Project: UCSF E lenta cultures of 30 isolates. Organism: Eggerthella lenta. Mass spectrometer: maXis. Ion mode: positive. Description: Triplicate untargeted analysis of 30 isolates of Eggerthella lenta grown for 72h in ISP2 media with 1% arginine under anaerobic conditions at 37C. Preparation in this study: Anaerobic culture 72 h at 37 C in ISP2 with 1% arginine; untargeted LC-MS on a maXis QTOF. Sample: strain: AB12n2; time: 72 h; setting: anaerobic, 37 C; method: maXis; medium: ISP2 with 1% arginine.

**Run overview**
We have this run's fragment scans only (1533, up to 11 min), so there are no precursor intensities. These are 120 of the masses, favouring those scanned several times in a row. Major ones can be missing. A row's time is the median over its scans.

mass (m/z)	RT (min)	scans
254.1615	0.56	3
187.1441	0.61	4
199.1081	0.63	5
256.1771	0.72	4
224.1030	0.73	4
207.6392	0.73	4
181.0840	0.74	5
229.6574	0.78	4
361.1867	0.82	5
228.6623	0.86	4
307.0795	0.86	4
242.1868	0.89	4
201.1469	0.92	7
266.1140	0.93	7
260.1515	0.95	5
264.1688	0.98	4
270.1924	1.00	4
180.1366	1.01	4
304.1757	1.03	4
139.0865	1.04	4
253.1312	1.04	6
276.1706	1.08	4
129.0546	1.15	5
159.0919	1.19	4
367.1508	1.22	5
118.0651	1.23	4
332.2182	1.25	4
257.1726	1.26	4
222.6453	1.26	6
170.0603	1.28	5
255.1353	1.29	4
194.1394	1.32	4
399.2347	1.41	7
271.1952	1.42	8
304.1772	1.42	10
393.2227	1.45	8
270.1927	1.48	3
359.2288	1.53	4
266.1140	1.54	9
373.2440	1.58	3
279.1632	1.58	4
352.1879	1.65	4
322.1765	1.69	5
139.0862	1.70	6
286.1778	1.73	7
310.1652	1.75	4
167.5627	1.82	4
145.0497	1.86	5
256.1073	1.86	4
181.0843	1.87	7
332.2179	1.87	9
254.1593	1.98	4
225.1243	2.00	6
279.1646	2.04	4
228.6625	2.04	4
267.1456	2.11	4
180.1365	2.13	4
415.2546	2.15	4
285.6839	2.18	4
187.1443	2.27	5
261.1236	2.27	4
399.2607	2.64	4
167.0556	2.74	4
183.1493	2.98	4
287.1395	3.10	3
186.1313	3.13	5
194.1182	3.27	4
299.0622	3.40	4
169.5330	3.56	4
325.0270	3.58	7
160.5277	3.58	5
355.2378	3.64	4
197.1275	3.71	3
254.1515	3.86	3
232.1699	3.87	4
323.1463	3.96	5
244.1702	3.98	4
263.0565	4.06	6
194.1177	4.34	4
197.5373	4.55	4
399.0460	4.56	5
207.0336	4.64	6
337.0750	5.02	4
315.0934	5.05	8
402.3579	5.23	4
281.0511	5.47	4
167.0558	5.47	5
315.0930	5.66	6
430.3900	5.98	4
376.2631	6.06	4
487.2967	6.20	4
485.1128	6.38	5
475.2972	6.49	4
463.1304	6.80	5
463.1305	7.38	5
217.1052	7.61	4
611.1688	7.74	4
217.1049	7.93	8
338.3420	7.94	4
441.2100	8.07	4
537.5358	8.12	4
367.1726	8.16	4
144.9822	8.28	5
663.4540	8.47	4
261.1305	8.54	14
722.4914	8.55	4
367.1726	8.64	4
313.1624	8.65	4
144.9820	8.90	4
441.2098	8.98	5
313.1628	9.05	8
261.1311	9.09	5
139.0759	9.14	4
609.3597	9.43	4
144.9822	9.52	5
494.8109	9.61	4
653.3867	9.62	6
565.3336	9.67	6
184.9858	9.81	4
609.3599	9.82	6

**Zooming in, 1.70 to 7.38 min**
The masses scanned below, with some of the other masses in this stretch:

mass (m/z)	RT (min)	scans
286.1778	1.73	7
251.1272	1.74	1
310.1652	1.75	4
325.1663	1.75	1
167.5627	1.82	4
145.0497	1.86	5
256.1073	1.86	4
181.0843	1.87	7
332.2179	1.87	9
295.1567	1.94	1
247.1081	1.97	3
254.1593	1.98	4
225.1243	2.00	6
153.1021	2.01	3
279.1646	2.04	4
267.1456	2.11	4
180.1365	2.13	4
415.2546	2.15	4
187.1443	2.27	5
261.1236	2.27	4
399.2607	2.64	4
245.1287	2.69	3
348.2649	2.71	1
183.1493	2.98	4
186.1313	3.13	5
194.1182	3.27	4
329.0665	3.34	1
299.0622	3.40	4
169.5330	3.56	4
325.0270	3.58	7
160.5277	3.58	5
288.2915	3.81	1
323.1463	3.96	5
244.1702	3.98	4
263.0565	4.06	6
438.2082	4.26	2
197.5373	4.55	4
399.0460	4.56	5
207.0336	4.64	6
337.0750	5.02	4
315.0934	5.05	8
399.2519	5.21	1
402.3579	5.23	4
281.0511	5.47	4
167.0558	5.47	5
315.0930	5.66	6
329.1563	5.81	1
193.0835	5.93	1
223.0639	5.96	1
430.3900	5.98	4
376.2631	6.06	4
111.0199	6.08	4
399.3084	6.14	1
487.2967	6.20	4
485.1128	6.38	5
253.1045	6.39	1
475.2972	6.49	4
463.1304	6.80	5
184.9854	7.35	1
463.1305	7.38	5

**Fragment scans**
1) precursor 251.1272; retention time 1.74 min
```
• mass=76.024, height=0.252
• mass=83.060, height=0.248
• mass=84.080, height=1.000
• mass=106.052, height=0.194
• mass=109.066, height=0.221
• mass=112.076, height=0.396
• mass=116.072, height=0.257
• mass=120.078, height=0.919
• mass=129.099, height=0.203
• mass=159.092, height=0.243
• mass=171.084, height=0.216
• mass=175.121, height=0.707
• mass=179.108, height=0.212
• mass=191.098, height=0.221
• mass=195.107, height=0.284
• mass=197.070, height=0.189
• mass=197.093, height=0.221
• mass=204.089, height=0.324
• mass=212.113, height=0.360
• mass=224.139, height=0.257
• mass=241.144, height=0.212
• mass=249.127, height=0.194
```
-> Low-mass fragments fit 159.092 C10H11N2+, 116.072 C5H10NO2+, 84.080 C5H10N+, 83.060 C4H7N2+. Often a marker: 159.092 (tryptophan immonium), 84.080 (lysine or pipecolate immonium); isomers are possible.

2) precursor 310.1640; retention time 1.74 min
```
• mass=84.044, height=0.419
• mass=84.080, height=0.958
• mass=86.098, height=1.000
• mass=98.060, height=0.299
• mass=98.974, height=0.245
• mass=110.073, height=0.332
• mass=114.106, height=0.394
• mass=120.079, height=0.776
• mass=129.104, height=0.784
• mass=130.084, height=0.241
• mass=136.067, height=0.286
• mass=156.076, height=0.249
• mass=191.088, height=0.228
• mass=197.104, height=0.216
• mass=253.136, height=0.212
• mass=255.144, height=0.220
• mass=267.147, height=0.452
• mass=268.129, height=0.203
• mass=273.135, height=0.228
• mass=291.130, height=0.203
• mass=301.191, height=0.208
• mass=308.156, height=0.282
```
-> Low-mass fragments fit 84.080 C5H10N+, 84.044 C4H6NO+. Often a marker: 84.080 (lysine or pipecolate immonium), 84.044 (glutamate or glutamine fragment); isomers are possible.

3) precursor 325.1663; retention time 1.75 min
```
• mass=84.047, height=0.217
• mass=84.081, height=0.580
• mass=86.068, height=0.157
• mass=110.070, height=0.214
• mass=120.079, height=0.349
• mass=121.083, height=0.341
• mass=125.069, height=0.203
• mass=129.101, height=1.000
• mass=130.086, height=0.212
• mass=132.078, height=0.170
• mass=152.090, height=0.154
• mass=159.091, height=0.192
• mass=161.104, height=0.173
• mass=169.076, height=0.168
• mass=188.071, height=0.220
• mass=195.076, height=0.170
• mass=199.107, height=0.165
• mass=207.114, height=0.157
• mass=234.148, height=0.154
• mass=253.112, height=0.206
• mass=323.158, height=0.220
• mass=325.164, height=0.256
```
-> Low-mass fragments fit 159.091 C10H11N2+, 84.081 C5H10N+. Often a marker: 159.091 (tryptophan immonium), 84.081 (lysine or pipecolate immonium); isomers are possible.

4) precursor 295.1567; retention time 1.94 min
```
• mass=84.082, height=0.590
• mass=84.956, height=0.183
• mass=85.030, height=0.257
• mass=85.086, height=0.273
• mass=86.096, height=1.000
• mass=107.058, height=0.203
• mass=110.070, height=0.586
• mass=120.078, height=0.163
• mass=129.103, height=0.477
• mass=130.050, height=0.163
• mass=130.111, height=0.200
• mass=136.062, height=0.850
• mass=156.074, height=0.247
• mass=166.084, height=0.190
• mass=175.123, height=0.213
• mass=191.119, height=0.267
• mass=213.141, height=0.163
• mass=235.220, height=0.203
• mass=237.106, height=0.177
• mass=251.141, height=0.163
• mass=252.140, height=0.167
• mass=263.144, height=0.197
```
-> Low-mass fragments fit 129.103 C6H13N2O+, 86.096 C5H12N+, 84.082 C5H10N+. Often a marker: 86.096 (leucine or isoleucine immonium), 84.082 (lysine or pipecolate immonium); isomers are possible.

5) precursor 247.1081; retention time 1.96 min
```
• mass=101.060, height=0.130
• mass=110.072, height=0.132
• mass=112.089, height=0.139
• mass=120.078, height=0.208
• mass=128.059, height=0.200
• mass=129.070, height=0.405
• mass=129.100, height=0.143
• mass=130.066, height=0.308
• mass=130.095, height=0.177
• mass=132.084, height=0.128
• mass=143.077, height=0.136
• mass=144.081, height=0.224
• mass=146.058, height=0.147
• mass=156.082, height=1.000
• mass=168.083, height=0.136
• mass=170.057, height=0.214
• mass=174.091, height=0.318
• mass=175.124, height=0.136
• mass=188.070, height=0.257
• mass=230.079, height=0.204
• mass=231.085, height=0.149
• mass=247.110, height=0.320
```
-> Ion C13H15N2O3+, likely [M+H]+ of C13H14N2O3; structure open. (p = 0.72).
Peaks: 101.060: C5H9O2+; 129.070: C10H9+; 130.066: C9H8N+; 144.081: C10H10N+; 156.082: C11H10N+; 174.091: C11H12NO+; 175.124: C11H15N2+; 188.070: C11H10NO2+; 247.110: C13H15N2O3+ (precursor)

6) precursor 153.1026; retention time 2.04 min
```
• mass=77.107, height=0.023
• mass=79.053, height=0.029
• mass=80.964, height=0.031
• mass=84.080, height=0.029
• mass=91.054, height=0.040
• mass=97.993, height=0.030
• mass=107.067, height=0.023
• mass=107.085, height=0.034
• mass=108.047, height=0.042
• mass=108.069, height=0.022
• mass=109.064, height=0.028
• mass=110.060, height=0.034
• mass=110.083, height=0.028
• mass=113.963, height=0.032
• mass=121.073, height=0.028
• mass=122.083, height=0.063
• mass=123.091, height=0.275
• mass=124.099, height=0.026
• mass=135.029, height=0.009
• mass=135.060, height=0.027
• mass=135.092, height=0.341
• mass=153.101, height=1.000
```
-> Ion formula C8H13N2O+; adduct and structure open. (p = 1.00).
Peaks: 84.080: C5H10N+; 91.054: C7H7+; 110.060: C6H8NO+; 122.083: C7H10N2+•; 123.091: C7H11N2+; 135.092: C8H11N2+; 153.101: C8H13N2O+ (precursor)

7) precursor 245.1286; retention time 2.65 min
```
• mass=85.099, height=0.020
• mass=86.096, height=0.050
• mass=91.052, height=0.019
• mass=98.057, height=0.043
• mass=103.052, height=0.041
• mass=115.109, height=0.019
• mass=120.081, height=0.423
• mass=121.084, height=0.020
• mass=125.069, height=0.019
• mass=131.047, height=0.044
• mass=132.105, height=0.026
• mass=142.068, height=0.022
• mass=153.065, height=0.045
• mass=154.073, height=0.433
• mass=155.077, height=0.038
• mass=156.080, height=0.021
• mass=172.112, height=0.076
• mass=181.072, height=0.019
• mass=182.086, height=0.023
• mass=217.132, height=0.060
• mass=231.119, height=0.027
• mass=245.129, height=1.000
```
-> [M+H]+ of C14H16N2O2; a weak lead is cyclo(L-Phe-D-Pro), O=C1NC(Cc2ccccc2)C(=O)N2CCCC12 or something close to it. This scan alone may not settle the call. (p = 0.53).
Peaks: 86.096: C5H12N+; 120.081: C8H10N+; 153.065: C7H9N2O2+; 154.073: C7H10N2O2+•; 172.112: C12H14N+; 245.129: C14H17N2O2+ (precursor)

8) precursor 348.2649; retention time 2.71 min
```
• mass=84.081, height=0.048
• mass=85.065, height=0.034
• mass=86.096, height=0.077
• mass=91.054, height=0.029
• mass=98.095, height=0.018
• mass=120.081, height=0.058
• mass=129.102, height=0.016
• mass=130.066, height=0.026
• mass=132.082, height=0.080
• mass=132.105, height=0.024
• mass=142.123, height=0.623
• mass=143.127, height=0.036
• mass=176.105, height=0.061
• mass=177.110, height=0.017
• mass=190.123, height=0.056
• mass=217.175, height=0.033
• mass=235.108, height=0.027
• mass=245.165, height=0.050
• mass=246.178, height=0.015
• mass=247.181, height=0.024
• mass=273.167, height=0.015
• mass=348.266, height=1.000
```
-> Ion C20H34N3O2+, likely [M+H]+ of C20H33N3O2; structure open. (p = 0.85).
Peaks: 84.081: C5H10N+; 85.065: C5H9O+; 86.096: C5H12N+; 91.054: C7H7+; 120.081: C8H10N+; 130.066: C9H8N+; 132.082: C9H10N+; 142.123: C8H16NO+; 190.123: C12H16NO+; 245.165: C15H21N2O+; 348.266: C20H34N3O2+ (precursor)

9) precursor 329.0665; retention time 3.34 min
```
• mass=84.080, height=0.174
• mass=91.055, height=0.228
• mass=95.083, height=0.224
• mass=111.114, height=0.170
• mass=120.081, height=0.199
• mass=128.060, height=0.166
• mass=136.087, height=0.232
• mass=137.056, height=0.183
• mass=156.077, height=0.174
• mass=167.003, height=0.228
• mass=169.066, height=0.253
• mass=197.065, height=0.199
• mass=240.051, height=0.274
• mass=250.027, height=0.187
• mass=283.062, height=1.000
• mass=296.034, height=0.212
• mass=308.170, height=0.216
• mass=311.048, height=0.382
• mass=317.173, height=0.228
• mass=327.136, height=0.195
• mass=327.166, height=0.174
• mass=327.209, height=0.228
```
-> Losses from the precursor: CH2O2 to 283.062. Low-mass fragments fit 120.081 C8H10N+, 91.055 C7H7+, 84.080 C5H10N+. Often a marker: 120.081 (phenylalanine immonium), 91.055 (benzyl or tropylium), 84.080 (lysine or pipecolate immonium); isomers are possible.

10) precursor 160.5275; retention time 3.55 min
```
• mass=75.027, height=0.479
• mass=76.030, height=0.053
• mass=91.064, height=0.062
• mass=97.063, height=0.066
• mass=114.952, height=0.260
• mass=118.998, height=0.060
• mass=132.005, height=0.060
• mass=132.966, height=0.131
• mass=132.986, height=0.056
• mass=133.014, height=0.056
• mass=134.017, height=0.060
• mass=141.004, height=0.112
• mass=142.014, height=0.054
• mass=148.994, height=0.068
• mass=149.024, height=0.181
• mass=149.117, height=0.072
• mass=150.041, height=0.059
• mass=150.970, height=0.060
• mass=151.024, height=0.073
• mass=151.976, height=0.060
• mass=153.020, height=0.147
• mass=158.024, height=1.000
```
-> Unknown.

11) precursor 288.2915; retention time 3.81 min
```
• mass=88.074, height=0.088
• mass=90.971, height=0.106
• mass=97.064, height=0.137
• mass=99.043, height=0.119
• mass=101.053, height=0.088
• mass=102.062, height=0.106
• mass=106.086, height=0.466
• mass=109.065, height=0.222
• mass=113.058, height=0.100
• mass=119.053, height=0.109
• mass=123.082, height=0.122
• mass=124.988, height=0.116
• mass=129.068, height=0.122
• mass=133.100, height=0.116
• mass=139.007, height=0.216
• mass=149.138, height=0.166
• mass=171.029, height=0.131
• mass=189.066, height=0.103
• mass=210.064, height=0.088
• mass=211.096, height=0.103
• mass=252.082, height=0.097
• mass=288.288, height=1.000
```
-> Best ion formula, uncertain: C17H38NO2+.

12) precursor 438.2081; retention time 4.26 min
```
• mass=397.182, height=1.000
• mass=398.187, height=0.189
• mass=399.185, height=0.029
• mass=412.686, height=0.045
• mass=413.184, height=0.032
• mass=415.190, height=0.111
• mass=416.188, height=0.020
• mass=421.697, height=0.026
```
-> Candidate ion formulas, none certain: C29H28NO3+ 0.39.

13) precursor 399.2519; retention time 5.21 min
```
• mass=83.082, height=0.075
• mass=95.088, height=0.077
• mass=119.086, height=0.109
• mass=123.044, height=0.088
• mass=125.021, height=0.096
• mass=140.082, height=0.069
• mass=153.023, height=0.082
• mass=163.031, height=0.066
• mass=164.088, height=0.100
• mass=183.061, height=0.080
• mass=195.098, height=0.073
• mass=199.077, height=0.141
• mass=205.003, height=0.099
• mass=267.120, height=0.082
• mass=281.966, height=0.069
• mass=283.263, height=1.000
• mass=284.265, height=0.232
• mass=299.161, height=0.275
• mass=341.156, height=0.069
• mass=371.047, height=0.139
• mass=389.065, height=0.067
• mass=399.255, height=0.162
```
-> Best ion formula, uncertain: C18H40O7P+. Some main peaks are unassigned, so the spectrum may be mixed.

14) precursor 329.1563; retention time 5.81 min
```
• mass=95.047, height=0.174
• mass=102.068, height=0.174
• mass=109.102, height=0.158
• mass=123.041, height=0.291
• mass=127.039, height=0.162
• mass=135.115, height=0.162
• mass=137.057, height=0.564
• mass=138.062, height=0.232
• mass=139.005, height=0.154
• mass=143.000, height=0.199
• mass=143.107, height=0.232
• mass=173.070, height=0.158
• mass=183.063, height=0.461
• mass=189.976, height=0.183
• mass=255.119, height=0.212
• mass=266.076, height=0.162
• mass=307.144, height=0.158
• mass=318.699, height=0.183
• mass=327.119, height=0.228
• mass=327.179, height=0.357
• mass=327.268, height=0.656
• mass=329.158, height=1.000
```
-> Low-mass fragments fit 143.107 C8H15O2+, 109.102 C8H13+.

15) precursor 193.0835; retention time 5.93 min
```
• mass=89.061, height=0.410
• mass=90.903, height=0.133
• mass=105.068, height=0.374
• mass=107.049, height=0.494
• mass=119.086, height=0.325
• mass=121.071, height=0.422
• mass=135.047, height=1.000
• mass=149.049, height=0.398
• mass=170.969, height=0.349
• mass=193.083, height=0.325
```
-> Low-mass fragments fit 89.061 C4H9O2+. Often a marker: 89.061 (polyethylene glycol unit); isomers are possible.

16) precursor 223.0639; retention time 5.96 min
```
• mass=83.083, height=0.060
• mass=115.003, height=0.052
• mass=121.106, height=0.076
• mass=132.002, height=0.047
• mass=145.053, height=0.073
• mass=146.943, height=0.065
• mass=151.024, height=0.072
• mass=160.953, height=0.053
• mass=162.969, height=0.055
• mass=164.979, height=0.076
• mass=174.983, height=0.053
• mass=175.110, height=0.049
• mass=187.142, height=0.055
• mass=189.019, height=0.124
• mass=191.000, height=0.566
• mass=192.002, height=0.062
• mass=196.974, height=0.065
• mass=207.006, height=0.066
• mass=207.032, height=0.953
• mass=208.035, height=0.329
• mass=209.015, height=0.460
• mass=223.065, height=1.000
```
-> Best ion formula, uncertain: C9H19S3+. This scan alone may not settle the call.

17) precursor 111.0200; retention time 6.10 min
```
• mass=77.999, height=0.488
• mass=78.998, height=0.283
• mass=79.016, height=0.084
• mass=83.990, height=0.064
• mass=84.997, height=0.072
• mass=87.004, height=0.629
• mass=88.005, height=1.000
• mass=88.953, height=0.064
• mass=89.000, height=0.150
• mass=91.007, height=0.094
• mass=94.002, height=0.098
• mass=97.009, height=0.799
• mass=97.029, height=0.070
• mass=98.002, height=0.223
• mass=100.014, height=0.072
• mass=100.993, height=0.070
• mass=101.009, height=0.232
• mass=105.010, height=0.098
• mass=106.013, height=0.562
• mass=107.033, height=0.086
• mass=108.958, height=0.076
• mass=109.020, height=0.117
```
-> Unknown.

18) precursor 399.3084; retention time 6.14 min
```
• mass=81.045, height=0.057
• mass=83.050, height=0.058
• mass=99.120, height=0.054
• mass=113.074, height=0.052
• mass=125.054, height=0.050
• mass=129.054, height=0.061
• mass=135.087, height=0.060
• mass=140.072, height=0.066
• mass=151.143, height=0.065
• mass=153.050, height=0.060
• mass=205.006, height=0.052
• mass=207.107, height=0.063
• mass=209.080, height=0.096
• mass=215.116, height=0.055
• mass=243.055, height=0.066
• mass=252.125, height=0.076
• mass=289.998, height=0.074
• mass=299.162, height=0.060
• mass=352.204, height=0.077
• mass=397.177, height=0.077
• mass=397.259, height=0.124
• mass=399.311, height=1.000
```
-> Low-mass fragments fit 83.050 C5H7O+, 81.045 C4H5N2+.

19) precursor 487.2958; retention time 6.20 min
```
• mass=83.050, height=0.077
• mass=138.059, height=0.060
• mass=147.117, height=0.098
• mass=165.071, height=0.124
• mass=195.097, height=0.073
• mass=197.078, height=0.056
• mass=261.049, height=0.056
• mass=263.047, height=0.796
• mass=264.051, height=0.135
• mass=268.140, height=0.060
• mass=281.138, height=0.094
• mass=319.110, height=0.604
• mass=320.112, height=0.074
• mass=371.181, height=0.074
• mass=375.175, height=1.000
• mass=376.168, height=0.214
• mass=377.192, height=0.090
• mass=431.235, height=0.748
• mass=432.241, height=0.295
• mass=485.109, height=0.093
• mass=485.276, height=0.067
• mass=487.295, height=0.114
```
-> Ion C29H44O4P+, likely [M+H]+ of C29H43O4P; structure open. This scan alone may not settle the call. (p = 0.72).
Peaks: 83.050: C5H7O+; 147.117: C11H15+; 165.071: C13H9+; 263.047: C13H12O4P+; 319.110: C17H20O4P+; 431.235: C25H36O4P+; 487.295: C29H44O4P+ (precursor)
Structure candidates for C29H43O4P [M+H]+, most likely first: CC(C)(C)c1cc2c(c(C(C)(C)C)c1)OP(=O)(O)Oc1c(cc(C(C)(C)C)cc1C(C)(C)C)C2 0.41; C=CC(C)(C)c1ccc(OP(=O)(O)Oc2ccc(C(C)(C)C)cc2C(C)(C)C)c(C(C)(C)C)c1 0.04; other 0.55

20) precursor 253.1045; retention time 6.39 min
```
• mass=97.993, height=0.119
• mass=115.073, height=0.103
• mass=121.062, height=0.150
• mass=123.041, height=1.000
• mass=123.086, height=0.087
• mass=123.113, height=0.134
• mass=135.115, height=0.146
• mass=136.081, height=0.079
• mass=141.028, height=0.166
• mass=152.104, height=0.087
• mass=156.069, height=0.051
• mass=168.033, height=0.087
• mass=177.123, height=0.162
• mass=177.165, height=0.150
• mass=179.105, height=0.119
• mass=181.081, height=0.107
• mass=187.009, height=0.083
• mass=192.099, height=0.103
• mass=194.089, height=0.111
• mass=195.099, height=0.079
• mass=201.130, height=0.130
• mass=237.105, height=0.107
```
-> Losses from the precursor: C2H2O3 to 179.105, C5H8O4 to 121.062.

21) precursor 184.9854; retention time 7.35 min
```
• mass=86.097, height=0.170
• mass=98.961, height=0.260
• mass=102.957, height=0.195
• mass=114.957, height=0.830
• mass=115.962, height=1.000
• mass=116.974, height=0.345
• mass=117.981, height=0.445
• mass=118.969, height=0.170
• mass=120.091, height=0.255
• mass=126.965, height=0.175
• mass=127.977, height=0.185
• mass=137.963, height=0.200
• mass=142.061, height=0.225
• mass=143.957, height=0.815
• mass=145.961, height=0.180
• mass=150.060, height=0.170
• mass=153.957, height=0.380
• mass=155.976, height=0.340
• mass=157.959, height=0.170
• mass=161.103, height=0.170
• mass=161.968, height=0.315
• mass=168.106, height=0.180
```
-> Likely inorganic or metal-containing ion. (p = 0.65)

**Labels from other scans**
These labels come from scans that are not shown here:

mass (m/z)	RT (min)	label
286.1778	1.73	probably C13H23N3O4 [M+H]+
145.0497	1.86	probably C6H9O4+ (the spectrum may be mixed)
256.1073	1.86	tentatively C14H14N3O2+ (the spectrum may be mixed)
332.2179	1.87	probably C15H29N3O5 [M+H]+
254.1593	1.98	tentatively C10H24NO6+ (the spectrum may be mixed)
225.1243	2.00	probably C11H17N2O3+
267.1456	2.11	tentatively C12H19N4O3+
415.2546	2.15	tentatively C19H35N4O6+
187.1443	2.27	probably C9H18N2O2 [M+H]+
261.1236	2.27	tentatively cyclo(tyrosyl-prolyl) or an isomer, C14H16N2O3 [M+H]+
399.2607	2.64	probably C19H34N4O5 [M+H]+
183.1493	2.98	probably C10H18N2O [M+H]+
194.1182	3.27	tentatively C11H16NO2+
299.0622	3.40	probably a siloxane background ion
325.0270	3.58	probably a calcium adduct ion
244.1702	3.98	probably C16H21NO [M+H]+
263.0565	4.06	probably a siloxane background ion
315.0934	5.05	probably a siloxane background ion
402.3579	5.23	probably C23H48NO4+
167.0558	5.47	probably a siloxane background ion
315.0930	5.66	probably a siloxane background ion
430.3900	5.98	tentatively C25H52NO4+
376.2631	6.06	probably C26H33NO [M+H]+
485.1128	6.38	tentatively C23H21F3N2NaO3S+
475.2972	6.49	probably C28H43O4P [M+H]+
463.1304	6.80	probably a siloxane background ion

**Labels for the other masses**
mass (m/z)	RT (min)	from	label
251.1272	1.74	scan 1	no label
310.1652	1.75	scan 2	no label
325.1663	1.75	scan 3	no label
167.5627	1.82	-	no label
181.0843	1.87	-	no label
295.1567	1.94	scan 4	no label
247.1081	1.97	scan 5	probably C13H14N2O3 [M+H]+
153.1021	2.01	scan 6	C8H13N2O+
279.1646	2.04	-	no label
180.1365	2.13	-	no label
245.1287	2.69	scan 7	tentatively cyclo(L-Phe-D-Pro) or an isomer, C14H16N2O2 [M+H]+
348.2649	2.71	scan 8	probably C20H33N3O2 [M+H]+
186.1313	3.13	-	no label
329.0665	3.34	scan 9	no label
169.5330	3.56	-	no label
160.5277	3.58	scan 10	no label
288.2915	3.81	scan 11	tentatively C17H38NO2+
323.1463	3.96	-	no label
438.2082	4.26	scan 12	no label
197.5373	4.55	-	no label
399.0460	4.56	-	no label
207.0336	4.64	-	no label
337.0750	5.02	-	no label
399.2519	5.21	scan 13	tentatively C18H40O7P+ (the spectrum may be mixed)
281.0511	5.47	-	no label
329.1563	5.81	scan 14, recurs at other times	no label (perhaps background, or a peak's tail)
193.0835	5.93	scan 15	no label
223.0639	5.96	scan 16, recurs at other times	tentatively C9H19S3+ (perhaps background, or a peak's tail)
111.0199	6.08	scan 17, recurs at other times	no label (perhaps background, or a peak's tail)
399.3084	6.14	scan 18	no label
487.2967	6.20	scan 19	probably C29H43O4P [M+H]+
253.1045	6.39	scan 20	no label
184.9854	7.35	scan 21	probably an inorganic or metal-containing ion
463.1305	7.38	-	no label